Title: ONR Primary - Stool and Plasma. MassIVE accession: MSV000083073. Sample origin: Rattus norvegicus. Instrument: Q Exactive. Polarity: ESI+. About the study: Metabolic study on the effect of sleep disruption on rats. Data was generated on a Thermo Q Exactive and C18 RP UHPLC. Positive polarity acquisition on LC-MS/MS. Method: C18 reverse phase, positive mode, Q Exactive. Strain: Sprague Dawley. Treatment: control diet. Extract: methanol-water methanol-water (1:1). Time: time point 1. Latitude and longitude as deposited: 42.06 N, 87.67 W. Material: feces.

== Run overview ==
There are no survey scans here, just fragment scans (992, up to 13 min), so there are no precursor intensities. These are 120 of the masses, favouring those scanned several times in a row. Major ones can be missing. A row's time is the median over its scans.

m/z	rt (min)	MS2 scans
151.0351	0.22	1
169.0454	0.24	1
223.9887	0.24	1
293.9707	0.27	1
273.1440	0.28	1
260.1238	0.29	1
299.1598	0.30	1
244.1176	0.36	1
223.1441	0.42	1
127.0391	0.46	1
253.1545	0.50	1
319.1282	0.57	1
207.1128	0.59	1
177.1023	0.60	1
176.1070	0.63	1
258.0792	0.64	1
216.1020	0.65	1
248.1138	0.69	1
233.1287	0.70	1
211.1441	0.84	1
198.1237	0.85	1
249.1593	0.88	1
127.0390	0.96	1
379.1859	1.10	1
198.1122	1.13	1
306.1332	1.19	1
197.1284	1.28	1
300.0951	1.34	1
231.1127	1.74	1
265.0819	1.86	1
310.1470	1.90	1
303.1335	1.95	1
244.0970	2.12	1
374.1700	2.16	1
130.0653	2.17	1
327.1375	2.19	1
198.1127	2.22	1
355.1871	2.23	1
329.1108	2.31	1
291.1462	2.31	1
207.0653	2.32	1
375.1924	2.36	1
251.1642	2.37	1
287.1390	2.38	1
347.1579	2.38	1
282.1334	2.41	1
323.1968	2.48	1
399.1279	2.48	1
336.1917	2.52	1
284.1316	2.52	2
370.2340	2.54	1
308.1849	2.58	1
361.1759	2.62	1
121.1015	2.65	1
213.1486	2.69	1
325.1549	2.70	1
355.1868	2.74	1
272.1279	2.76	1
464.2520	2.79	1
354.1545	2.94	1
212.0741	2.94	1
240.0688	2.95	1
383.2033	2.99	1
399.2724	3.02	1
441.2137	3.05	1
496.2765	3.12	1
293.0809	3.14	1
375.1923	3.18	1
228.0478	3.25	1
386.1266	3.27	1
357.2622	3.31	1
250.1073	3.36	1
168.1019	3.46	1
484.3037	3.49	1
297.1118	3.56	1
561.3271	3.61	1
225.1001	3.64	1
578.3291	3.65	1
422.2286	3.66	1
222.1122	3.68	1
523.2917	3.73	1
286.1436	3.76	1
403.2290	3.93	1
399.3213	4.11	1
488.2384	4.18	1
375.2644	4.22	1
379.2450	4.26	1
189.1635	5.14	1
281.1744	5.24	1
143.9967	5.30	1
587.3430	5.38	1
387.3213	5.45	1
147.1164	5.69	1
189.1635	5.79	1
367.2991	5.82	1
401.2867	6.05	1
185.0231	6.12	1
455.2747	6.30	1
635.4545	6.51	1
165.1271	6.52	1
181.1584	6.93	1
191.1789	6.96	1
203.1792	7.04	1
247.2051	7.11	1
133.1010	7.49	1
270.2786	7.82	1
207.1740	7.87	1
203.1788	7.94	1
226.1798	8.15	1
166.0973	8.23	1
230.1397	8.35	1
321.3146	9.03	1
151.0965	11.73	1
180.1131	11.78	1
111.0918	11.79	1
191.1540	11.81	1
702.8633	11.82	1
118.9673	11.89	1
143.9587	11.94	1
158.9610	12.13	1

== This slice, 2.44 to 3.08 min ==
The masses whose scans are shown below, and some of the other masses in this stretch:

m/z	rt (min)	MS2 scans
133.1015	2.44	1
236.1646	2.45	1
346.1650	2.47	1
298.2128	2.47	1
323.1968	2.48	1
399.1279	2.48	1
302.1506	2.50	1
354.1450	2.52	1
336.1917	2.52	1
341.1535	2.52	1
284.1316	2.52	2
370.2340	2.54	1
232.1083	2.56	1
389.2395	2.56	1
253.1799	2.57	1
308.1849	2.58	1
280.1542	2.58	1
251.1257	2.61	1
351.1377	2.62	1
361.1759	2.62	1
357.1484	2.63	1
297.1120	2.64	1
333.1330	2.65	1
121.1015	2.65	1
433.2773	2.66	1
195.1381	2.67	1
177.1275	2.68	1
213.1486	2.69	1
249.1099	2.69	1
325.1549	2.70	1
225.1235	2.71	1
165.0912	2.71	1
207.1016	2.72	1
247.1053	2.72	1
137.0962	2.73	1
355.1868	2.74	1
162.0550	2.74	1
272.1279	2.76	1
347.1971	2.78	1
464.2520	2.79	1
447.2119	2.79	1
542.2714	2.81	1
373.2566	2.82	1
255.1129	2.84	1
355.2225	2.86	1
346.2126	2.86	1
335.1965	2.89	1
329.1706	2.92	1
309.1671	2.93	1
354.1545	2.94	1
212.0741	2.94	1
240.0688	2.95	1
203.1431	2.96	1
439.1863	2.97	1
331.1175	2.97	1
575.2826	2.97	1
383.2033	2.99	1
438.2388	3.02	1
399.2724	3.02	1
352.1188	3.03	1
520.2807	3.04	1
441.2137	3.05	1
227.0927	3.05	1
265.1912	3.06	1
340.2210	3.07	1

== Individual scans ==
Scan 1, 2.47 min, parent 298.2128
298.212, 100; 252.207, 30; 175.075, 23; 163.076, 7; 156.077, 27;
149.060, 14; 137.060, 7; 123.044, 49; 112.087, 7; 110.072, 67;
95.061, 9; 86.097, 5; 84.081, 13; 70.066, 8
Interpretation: The ion is C15H28N3O3+. This scan alone may not settle the call.
Peak formulas, by exact mass:
- 70.066 = C4H8N+
- 84.081 = C5H10N+
- 86.097 = C5H12N+
- 95.061 = C5H7N2+
- 110.072 = C5H8N3+ (loss of C10H20O3)
- 112.087 = C5H10N3+ (loss of C10H18O3)
- 123.044 = C7H7O2+ (loss of C8H21N3O)
- 137.060 = C8H9O2+ (loss of C7H19N3O)
- 149.060 = C9H9O2+
- 156.077 = C6H10N3O2+ (loss of C9H18O)
- 163.076 = C10H11O2+
- 252.207 = C14H26N3O+ (loss of CH2O2)
- 298.212 = C15H28N3O3+ (precursor)

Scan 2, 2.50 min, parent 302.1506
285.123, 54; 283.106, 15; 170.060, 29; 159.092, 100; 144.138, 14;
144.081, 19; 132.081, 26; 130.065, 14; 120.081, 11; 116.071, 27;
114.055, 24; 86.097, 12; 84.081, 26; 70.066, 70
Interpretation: [M+H]+ of C16H19N3O3: trp-pro, NC(Cc1c[nH]c2ccccc12)C(=O)N1CCCC1C(=O)O, or an isomer much like it. Likely class: Carboxylic acids and derivatives.
Peak formulas, by exact mass:
- 70.066 = C4H8N+
- 84.081 = C5H10N+
- 86.097 = C5H12N+
- 114.055 = C5H8NO2+ (loss of C11H12N2O)
- 116.071 = C5H10NO2+ (loss of C11H10N2O)
- 120.081 = C8H10N+ (loss of C8H10N2O3)
- 130.065 = C9H8N+ (loss of C7H12N2O3)
- 132.081 = C9H10N+ (loss of C7H10N2O3)
- 144.081 = C10H10N+ (loss of C6H10N2O3)
- 159.092 = C10H11N2+ (loss of C6H9NO3)
- 170.060 = C11H8NO+ (loss of C5H12N2O2)
- 285.123 = C16H17N2O3+ (loss of NH3)

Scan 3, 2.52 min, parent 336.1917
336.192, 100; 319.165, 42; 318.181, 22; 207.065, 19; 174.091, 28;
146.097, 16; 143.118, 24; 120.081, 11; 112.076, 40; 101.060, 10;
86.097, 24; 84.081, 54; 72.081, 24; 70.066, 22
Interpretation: Best ion formula, uncertain: C17H26N3O4+.
Peak formulas, by exact mass:
- 70.066 = C4H8N+
- 72.081 = C4H10N+
- 84.081 = C5H10N+
- 86.097 = C5H12N+
- 101.060 = C5H9O2+
- 112.076 = C6H10NO+
- 120.081 = C8H10N+
- 143.118 = C7H15N2O+ (loss of C10H11NO3)
- 146.097 = C10H12N+ (loss of C7H14N2O4)
- 174.091 = C11H12NO+ (loss of C6H14N2O3)
- 207.065 = C11H11O4+ (loss of C6H15N3)
- 318.181 = C17H24N3O3+ (loss of H2O)
- 319.165 = C17H23N2O4+ (loss of NH3)
- 336.192 = C17H26N3O4+ (precursor)

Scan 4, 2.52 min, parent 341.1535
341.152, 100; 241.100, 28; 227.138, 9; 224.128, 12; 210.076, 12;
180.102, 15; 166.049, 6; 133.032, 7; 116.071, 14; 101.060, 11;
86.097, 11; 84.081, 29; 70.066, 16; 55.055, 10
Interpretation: Low-mass fragments fit 116.071 C5H10NO2+, 101.060 C5H9O2+, 86.097 C5H12N+, 84.081 C5H10N+, 70.066 C4H8N+, 55.055 C4H7+. Often a marker: 86.097 (leucine or isoleucine immonium), 84.081 (lysine or pipecolate immonium), 70.066 (proline immonium); isomers are possible. Candidate ion formulas, none certain: C16H25N2O4S+, score 0.09.

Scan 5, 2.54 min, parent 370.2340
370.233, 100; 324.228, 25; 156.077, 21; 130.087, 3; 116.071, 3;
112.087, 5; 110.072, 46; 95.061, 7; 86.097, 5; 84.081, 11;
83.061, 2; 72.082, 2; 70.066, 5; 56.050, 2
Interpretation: Best ion formula, uncertain: C18H32N3O5+.
Peak formulas, by exact mass:
- 70.066 = C4H8N+
- 72.082 = C4H10N+
- 83.061 = C4H7N2+
- 84.081 = C5H10N+
- 86.097 = C5H12N+
- 95.061 = C5H7N2+
- 110.072 = C5H8N3+
- 112.087 = C5H10N3+
- 116.071 = C5H10NO2+
- 130.087 = C6H12NO2+
- 156.077 = C6H10N3O2+
- 324.228 = C17H30N3O3+ (loss of CH2O2)
- 370.233 = C18H32N3O5+ (precursor)

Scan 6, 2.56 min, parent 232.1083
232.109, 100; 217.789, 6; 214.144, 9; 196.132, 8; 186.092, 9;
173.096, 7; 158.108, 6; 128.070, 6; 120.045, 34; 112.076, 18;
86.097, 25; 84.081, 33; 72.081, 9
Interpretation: Tentatively Farampator, O=C(c1ccc2nonc2c1)N1CCCCC1 (C12H13N3O2, [M+H]+).
Peak formulas, by exact mass:
- 72.081 = C4H10N+ (loss of C8H4N2O2)
- 84.081 = C5H10N+ (loss of C7H4N2O2)
- 112.076 = C6H10NO+ (loss of C6H4N2O)
- 120.045 = C7H6NO+ (loss of C5H8N2O)
- 128.070 = C6H10NO2+ (loss of C6H4N2)
- 232.109 = C12H14N3O2+ (precursor)
Structure candidates for C12H13N3O2 [M+H]+, most likely first:
- Farampator, O=C(c1ccc2nonc2c1)N1CCCCC1 (55%)
- other (45%)

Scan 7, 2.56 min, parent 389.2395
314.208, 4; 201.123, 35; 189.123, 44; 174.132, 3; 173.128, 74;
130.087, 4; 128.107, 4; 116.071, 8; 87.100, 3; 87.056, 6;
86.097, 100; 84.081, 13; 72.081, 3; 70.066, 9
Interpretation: C17H33N4O6+; most likely C17H32N4O6 as [M+H]+. No structure assigned. Likely class: Polypeptides.
Peak formulas, by exact mass:
- 70.066 = C4H8N+
- 84.081 = C5H10N+
- 86.097 = C5H12N+
- 87.056 = C3H7N2O+
- 116.071 = C5H10NO2+
- 128.107 = C7H14NO+
- 173.128 = C8H17N2O2+
- 189.123 = C8H17N2O3+
- 201.123 = C9H17N2O3+ (loss of C8H16N2O3)
- 314.208 = C15H28N3O4+ (loss of C2H5NO2)
Structure candidates for C17H32N4O6 [M+H]+, most likely first:
- CC(C)CC(NC(=O)C(N)CO)C(=O)NC(CC(C)C)C(=O)NCC(=O)O (in silico) (12%)
- CCC(C)C(NC(=O)C(N)CO)C(=O)NC(CC(C)C)C(=O)NCC(=O)O (in silico) (3%)
- other (85%)

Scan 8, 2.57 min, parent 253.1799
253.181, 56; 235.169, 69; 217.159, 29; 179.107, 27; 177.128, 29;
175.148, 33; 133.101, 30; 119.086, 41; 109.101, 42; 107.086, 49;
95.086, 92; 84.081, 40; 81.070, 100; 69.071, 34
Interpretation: Neutral losses: 2 H2O to 217.159. Low-mass fragments fit 133.101 C10H13+, 119.086 C9H11+, 109.101 C8H13+, 107.086 C8H11+, 95.086 C7H11+, 81.070 C6H9+, 69.071 C5H9+.

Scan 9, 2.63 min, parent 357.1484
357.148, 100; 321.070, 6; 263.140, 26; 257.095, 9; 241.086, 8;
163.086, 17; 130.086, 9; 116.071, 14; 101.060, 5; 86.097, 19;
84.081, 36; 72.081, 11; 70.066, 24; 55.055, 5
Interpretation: Low-mass fragments fit 116.071 C5H10NO2+, 101.060 C5H9O2+, 86.097 C5H12N+, 84.081 C5H10N+, 72.081 C4H10N+, 70.066 C4H8N+, 55.055 C4H7+. Often a marker: 86.097 (leucine or isoleucine immonium), 84.081 (lysine or pipecolate immonium), 70.066 (proline immonium); isomers are possible. Candidate ion formulas, none certain: C16H25N2O5S+, score 0.13.

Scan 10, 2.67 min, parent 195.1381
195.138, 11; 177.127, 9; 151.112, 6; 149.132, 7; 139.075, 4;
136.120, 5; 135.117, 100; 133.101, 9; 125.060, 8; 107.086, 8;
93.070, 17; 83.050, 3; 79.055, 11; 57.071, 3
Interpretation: The ion is C12H19O2+.
Peak formulas, by exact mass:
- 79.055 = C6H7+ (loss of C6H12O2)
- 93.070 = C7H9+ (loss of C5H10O2)
- 107.086 = C8H11+ (loss of C4H8O2)
- 125.060 = C7H9O2+ (loss of C5H10)
- 133.101 = C10H13+ (loss of C2H6O2)
- 135.117 = C10H15+ (loss of C2H4O2)
- 139.075 = C8H11O2+ (loss of C4H8)
- 149.132 = C11H17+ (loss of CH2O2)
- 151.112 = C10H15O+ (loss of C2H4O)
- 177.127 = C12H17O+ (loss of H2O)
- 195.138 = C12H19O2+ (precursor)

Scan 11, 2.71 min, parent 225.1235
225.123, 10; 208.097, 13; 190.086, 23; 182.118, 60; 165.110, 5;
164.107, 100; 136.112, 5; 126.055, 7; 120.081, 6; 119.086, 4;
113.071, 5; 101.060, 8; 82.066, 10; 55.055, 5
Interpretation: C11H17N2O3+; most likely C11H16N2O3 as [M+H]+. No structure assigned.
Peak formulas, by exact mass:
- 55.055 = C4H7+ (loss of C7H10N2O3)
- 82.066 = C5H8N+ (loss of C6H9NO3)
- 101.060 = C5H9O2+ (loss of C6H8N2O)
- 113.071 = C5H9N2O+ (loss of C6H8O2)
- 119.086 = C9H11+ (loss of C2H6N2O3)
- 120.081 = C8H10N+ (loss of C3H7NO3)
- 126.055 = C6H8NO2+ (loss of C5H9NO)
- 136.112 = C9H14N+ (loss of C2H3NO3)
- 164.107 = C10H14NO+ (loss of CH3NO2)
- 182.118 = C10H16NO2+ (loss of HNCO)
- 190.086 = C11H12NO2+ (loss of H2O + NH3)
- 208.097 = C11H14NO3+ (loss of NH3)
- 225.123 = C11H17N2O3+ (precursor)

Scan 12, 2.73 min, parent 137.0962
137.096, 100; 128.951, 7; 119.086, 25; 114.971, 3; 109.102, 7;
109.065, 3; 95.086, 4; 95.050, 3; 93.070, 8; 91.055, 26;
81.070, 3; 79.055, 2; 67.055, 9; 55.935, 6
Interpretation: The ion is C9H13O+.
Peak formulas, by exact mass:
- 67.055 = C5H7+ (loss of C4H6O)
- 79.055 = C6H7+ (loss of C3H6O)
- 81.070 = C6H9+ (loss of C3H4O)
- 91.055 = C7H7+ (loss of C2H6O)
- 93.070 = C7H9+ (loss of C2H4O)
- 95.050 = C6H7O+ (loss of C3H6)
- 95.086 = C7H11+ (loss of C2H2O)
- 109.065 = C7H9O+ (loss of C2H4)
- 109.102 = C8H13+ (loss of CO)
- 119.086 = C9H11+ (loss of H2O)
- 137.096 = C9H13O+ (precursor)

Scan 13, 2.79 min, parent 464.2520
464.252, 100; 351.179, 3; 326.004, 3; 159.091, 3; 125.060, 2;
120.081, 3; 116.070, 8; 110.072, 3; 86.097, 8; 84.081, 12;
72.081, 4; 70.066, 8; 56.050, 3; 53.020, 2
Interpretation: Best ion formula, uncertain: C25H35N3NaO4+. This ion alone may not settle the call.
Peak formulas, by exact mass:
- 56.050 = C3H6N+
- 70.066 = C4H8N+
- 72.081 = C4H10N+
- 84.081 = C5H10N+
- 86.097 = C5H12N+
- 110.072 = C5H8N3+
- 116.070 = C5H10NO2+
- 120.081 = C8H10N+
- 125.060 = C7H9O2+
- 351.179 = C20H26NNaO3+•
- 464.252 = C25H35N3NaO4+ (precursor)

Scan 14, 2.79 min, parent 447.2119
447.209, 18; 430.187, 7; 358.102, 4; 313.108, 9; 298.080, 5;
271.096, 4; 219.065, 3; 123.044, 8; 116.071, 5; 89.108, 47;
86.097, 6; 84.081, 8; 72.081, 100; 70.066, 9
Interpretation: Candidate ion formulas, none certain: C23H31N2O7+, score 0.83. If C23H31N2O7+: fragments: 430.187 C23H28NO7+, 313.108 C18H17O5+, 271.096 C16H15O4+, 123.044 C7H7O2+, 116.071 C5H10NO2+, 89.108 C4H13N2+, 86.097 C5H12N+, 84.081 C5H10N+, 72.081 C4H10N+, 70.066 C4H8N+.

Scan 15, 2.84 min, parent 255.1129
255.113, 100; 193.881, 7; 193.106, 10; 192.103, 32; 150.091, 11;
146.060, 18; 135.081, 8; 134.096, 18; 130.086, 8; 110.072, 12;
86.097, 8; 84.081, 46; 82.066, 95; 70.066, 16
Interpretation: Best ion formula, uncertain: C15H15N2O2+.
Peak formulas, by exact mass:
- 70.066 = C4H8N+ (loss of C11H7NO2)
- 82.066 = C5H8N+ (loss of C10H7NO2)
- 84.081 = C5H10N+ (loss of C10H5NO2)
- 134.096 = C9H12N+ (loss of C6H3NO2)
- 135.081 = C9H11O+ (loss of C6H4N2O)
- 146.060 = C9H8NO+ (loss of C6H7NO)
- 150.091 = C9H12NO+ (loss of C6H3NO)
- 255.113 = C15H15N2O2+ (precursor)

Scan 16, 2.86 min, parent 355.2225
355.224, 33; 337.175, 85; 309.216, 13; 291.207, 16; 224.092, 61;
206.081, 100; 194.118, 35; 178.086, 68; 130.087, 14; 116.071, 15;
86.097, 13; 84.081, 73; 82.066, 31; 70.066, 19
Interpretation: Neutral losses: CH2O2 + H2O to 291.207. Low-mass fragments fit 130.087 C6H12NO2+, 116.071 C5H10NO2+, 86.097 C5H12N+, 84.081 C5H10N+, 82.066 C5H8N+, 70.066 C4H8N+. Often a marker: 84.081 (lysine or pipecolate immonium), 70.066 (proline immonium); isomers are possible.

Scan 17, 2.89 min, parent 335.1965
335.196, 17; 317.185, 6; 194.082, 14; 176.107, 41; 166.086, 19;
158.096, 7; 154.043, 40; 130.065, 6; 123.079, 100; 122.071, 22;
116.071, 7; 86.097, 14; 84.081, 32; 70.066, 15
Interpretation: Best ion formula, uncertain: C18H27N2O4+. This ion alone may not settle the call.

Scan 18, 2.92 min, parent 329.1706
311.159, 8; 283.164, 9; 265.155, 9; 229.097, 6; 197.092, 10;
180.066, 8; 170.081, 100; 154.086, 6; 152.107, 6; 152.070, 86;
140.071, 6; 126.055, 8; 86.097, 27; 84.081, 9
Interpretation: C15H25N2O6+; most likely C15H24N2O6 as [M+H]+. No structure assigned. Likely class: Carboxylic acids and derivatives.
Peak formulas, by exact mass:
- 84.081 = C5H10N+
- 86.097 = C5H12N+
- 126.055 = C6H8NO2+
- 140.071 = C7H10NO2+ (loss of C8H15NO4)
- 152.070 = C8H10NO2+ (loss of C7H15NO4)
- 152.107 = C9H14NO+ (loss of C6H11NO5)
- 154.086 = C8H12NO2+ (loss of C7H13NO4)
- 170.081 = C8H12NO3+ (loss of C7H13NO3)
- 180.066 = C9H10NO3+ (loss of C6H15NO3)
- 197.092 = C9H13N2O3+ (loss of C6H12O3)
- 229.097 = C13H13N2O2+
- 265.155 = C14H21N2O3+ (loss of CH2O2 + H2O)
- 283.164 = C14H23N2O4+ (loss of CH2O2)
- 311.159 = C15H23N2O5+ (loss of H2O)

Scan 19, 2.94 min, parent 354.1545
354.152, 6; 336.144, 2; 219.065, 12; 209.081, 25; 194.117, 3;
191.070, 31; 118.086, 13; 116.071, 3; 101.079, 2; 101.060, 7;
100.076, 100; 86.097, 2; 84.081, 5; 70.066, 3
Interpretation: C17H24NO7+; most likely C17H23NO7 as [M+H]+. No structure assigned.
Peak formulas, by exact mass:
- 84.081 = C5H10N+
- 100.076 = C5H10NO+
- 101.060 = C5H9O2+
- 118.086 = C5H12NO2+
- 191.070 = C11H11O3+ (loss of C6H13NO4)
- 209.081 = C11H13O4+ (loss of C6H11NO3)
- 219.065 = C12H11O4+ (loss of C5H13NO3)
- 354.152 = C17H24NO7+ (precursor)

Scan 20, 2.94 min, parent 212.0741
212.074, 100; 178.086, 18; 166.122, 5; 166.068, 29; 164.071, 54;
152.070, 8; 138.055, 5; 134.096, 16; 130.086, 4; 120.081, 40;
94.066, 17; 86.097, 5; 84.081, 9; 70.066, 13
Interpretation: Best ion formula, uncertain: C10H14NO2S+.
Peak formulas, by exact mass:
- 70.066 = C4H8N+ (loss of C6H6O2S)
- 84.081 = C5H10N+ (loss of C5H4O2S)
- 94.066 = C6H8N+ (loss of C4H6O2S)
- 120.081 = C8H10N+ (loss of C2H4O2S)
- 130.086 = C6H12NO2+ (loss of C4H2S)
- 134.096 = C9H12N+ (loss of CH2O2S)
- 138.055 = C7H8NO2+ (loss of C3H6S)
- 152.070 = C8H10NO2+ (loss of C2H4S)
- 164.071 = C9H10NO2+ (loss of CH4S)
- 166.068 = C9H12NS+ (loss of CH2O2)
- 178.086 = C10H12NO2+ (loss of H2S)
- 212.074 = C10H14NO2S+ (precursor)

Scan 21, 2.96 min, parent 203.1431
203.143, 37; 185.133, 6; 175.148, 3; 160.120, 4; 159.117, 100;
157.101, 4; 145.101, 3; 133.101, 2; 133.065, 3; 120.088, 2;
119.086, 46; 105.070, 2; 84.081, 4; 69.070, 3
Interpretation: The ion is C14H19O+.
Peak formulas, by exact mass:
- 119.086 = C9H11+ (loss of C5H8O)
- 159.117 = C12H15+ (loss of C2H4O)
- 185.133 = C14H17+ (loss of H2O)
- 203.143 = C14H19O+ (precursor)

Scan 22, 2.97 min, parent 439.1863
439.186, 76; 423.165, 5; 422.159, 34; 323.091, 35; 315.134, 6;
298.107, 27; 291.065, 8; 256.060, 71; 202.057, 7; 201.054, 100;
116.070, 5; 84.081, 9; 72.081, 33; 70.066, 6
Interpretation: Best ion formula, uncertain: C24H27N2O6+.
Peak formulas, by exact mass:
- 70.066 = C4H8N+
- 72.081 = C4H10N+
- 84.081 = C5H10N+
- 116.070 = C5H10NO2+
- 201.054 = C12H9O3+
- 256.060 = C14H10NO4+ (loss of C10H17NO2)
- 291.065 = C18H11O4+ (loss of C6H16N2O2)
- 298.107 = C17H16NO4+ (loss of C7H11NO2)
- 315.134 = C17H19N2O4+ (loss of C7H8O2)
- 323.091 = C19H15O5+ (loss of C5H12N2O)
- 422.159 = C24H24NO6+ (loss of NH3)
- 439.186 = C24H27N2O6+ (precursor)

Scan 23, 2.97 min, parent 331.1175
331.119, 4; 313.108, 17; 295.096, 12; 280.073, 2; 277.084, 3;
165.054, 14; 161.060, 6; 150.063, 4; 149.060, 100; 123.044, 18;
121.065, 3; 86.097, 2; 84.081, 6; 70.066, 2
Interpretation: C18H19O6+; most likely C18H18O6 as [M+H]+. No structure assigned. Likely class: Furanoid lignans.
Peak formulas, by exact mass:
- 123.044 = C7H7O2+
- 149.060 = C9H9O2+ (loss of C9H10O4)
- 161.060 = C10H9O2+ (loss of C8H10O4)
- 165.054 = C9H9O3+ (loss of C9H10O3)
- 295.096 = C18H15O4+ (loss of 2 H2O)
- 313.108 = C18H17O5+ (loss of H2O)
- 331.119 = C18H19O6+ (precursor)
Structure candidates for C18H18O6 [M+H]+, most likely first:
- 3,4-bis[(3,4-dihydroxyphenyl)methyl]oxolan-2-one, O=C1OCC(Cc2ccc(O)c(O)c2)C1Cc1ccc(O)c(O)c1 (13%)
- O=C1OCC(Cc2cc(O)cc(O)c2)C1Cc1cc(O)cc(O)c1 (in silico) (6%)
- other (81%)

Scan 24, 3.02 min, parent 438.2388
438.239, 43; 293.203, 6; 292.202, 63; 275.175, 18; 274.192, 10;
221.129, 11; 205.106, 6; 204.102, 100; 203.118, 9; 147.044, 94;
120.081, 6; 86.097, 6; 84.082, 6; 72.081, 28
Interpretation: Tentative: Dicoumaroyl Spermidine (C25H31N3O4, [M+H]+), O=C(C=Cc1ccc(O)cc1)NCCCCNCCCNC(=O)C=Cc1ccc(O)cc1, or a close isomer.
Peak formulas, by exact mass:
- 72.081 = C4H10N+
- 147.044 = C9H7O2+
- 203.118 = C12H15N2O+
- 204.102 = C12H14NO2+
- 221.129 = C12H17N2O2+
- 274.192 = C16H24N3O+ (loss of C9H8O3)
- 275.175 = C16H23N2O2+ (loss of C9H9NO2)
- 292.202 = C16H26N3O2+ (loss of C9H6O2)
- 438.239 = C25H32N3O4+ (precursor)

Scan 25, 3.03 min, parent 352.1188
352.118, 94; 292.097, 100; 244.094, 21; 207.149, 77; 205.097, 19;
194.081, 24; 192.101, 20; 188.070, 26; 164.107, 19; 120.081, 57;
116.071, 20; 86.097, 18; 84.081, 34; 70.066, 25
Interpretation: Low-mass fragments fit 164.107 C10H14NO+, 120.081 C8H10N+, 116.071 C5H10NO2+, 86.097 C5H12N+, 84.081 C5H10N+, 70.066 C4H8N+. Often a marker: 120.081 (phenylalanine immonium), 86.097 (leucine or isoleucine immonium), 84.081 (lysine or pipecolate immonium); isomers are possible.

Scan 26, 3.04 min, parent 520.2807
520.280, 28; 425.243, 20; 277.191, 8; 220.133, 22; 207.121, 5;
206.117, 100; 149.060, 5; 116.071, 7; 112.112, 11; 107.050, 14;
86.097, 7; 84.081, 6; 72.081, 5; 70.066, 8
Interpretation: C22H42N5O7S+; most likely C22H41N5O7S as [M+H]+. No structure assigned. Likely class: Polypeptides. This scan alone may not settle the call.
Peak formulas, by exact mass:
- 70.066 = C4H8N+
- 72.081 = C4H10N+
- 84.081 = C5H10N+
- 86.097 = C5H12N+
- 107.050 = C7H7O+
- 112.112 = C7H14N+
- 116.071 = C5H10NO2+
- 149.060 = C9H9O2+
- 206.117 = C12H16NO2+
- 220.133 = C13H18NO2+
- 277.191 = C16H25N2O2+
- 425.243 = C17H37N4O6S+ (loss of C5H5NO)
- 520.280 = C22H42N5O7S+ (precursor)

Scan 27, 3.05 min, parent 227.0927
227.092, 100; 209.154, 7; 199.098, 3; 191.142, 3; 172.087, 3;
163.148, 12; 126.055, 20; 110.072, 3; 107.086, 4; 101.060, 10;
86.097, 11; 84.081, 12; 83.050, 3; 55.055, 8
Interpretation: Neutral losses: CO to 199.098. Low-mass fragments fit 107.086 C8H11+, 101.060 C5H9O2+, 84.081 C5H10N+, 83.050 C5H7O+, 55.055 C4H7+. Often a marker: 84.081 (lysine or pipecolate immonium); isomers are possible.

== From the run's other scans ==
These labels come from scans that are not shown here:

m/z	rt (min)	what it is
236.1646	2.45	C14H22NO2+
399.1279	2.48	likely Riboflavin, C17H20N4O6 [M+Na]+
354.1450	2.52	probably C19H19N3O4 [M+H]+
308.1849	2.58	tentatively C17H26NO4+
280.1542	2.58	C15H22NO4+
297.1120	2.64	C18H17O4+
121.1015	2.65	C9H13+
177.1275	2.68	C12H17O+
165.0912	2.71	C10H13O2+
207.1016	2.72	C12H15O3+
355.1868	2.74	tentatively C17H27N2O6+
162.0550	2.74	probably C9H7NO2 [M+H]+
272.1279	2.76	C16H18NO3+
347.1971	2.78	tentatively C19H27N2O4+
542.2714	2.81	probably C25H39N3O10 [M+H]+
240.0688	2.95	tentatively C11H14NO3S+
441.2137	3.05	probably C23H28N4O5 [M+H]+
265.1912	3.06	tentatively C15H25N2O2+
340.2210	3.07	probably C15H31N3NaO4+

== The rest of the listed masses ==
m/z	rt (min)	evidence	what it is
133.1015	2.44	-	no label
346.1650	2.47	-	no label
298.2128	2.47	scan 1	probably C15H28N3O3+
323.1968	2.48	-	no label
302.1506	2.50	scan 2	trp-pro or an isomer, C16H19N3O3 [M+H]+
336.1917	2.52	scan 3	tentatively C17H26N3O4+
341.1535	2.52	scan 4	no label
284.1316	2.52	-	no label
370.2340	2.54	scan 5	tentatively C18H32N3O5+
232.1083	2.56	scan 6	tentatively Farampator, C12H13N3O2 [M+H]+
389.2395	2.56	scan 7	probably C17H32N4O6 [M+H]+
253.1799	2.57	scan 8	no label
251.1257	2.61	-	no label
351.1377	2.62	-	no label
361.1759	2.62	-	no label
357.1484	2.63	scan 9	no label
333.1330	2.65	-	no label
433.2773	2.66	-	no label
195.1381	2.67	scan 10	C12H19O2+
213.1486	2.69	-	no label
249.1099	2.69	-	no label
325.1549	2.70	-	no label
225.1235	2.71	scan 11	probably C11H16N2O3 [M+H]+
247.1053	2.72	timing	probably [M+Na]+ of the molecule that gives 225.1235 (C11H16N2O3)
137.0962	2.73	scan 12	C9H13O+
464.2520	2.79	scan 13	tentatively C25H35N3NaO4+
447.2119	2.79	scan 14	no label
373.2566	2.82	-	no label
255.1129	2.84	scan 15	tentatively C15H15N2O2+
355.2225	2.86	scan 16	no label
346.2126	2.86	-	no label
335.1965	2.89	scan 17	tentatively C18H27N2O4+
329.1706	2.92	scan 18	probably C15H24N2O6 [M+H]+
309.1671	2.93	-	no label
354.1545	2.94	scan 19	probably C17H23NO7 [M+H]+
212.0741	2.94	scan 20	tentatively C10H14NO2S+
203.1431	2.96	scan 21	C14H19O+
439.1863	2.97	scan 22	tentatively C24H27N2O6+
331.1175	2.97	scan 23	probably C18H18O6 [M+H]+
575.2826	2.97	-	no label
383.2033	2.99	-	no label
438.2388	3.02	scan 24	tentatively Dicoumaroyl Spermidine or an isomer, C25H31N3O4 [M+H]+
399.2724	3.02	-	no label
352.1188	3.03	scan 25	no label
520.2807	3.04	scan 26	probably C22H41N5O7S [M+H]+
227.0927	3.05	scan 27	no label

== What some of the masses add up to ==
- At 2.71 min, 2 masses probably come from one molecule, C11H16N2O3: 225.1235 [M+H]+ and 247.1053 [M+Na]+.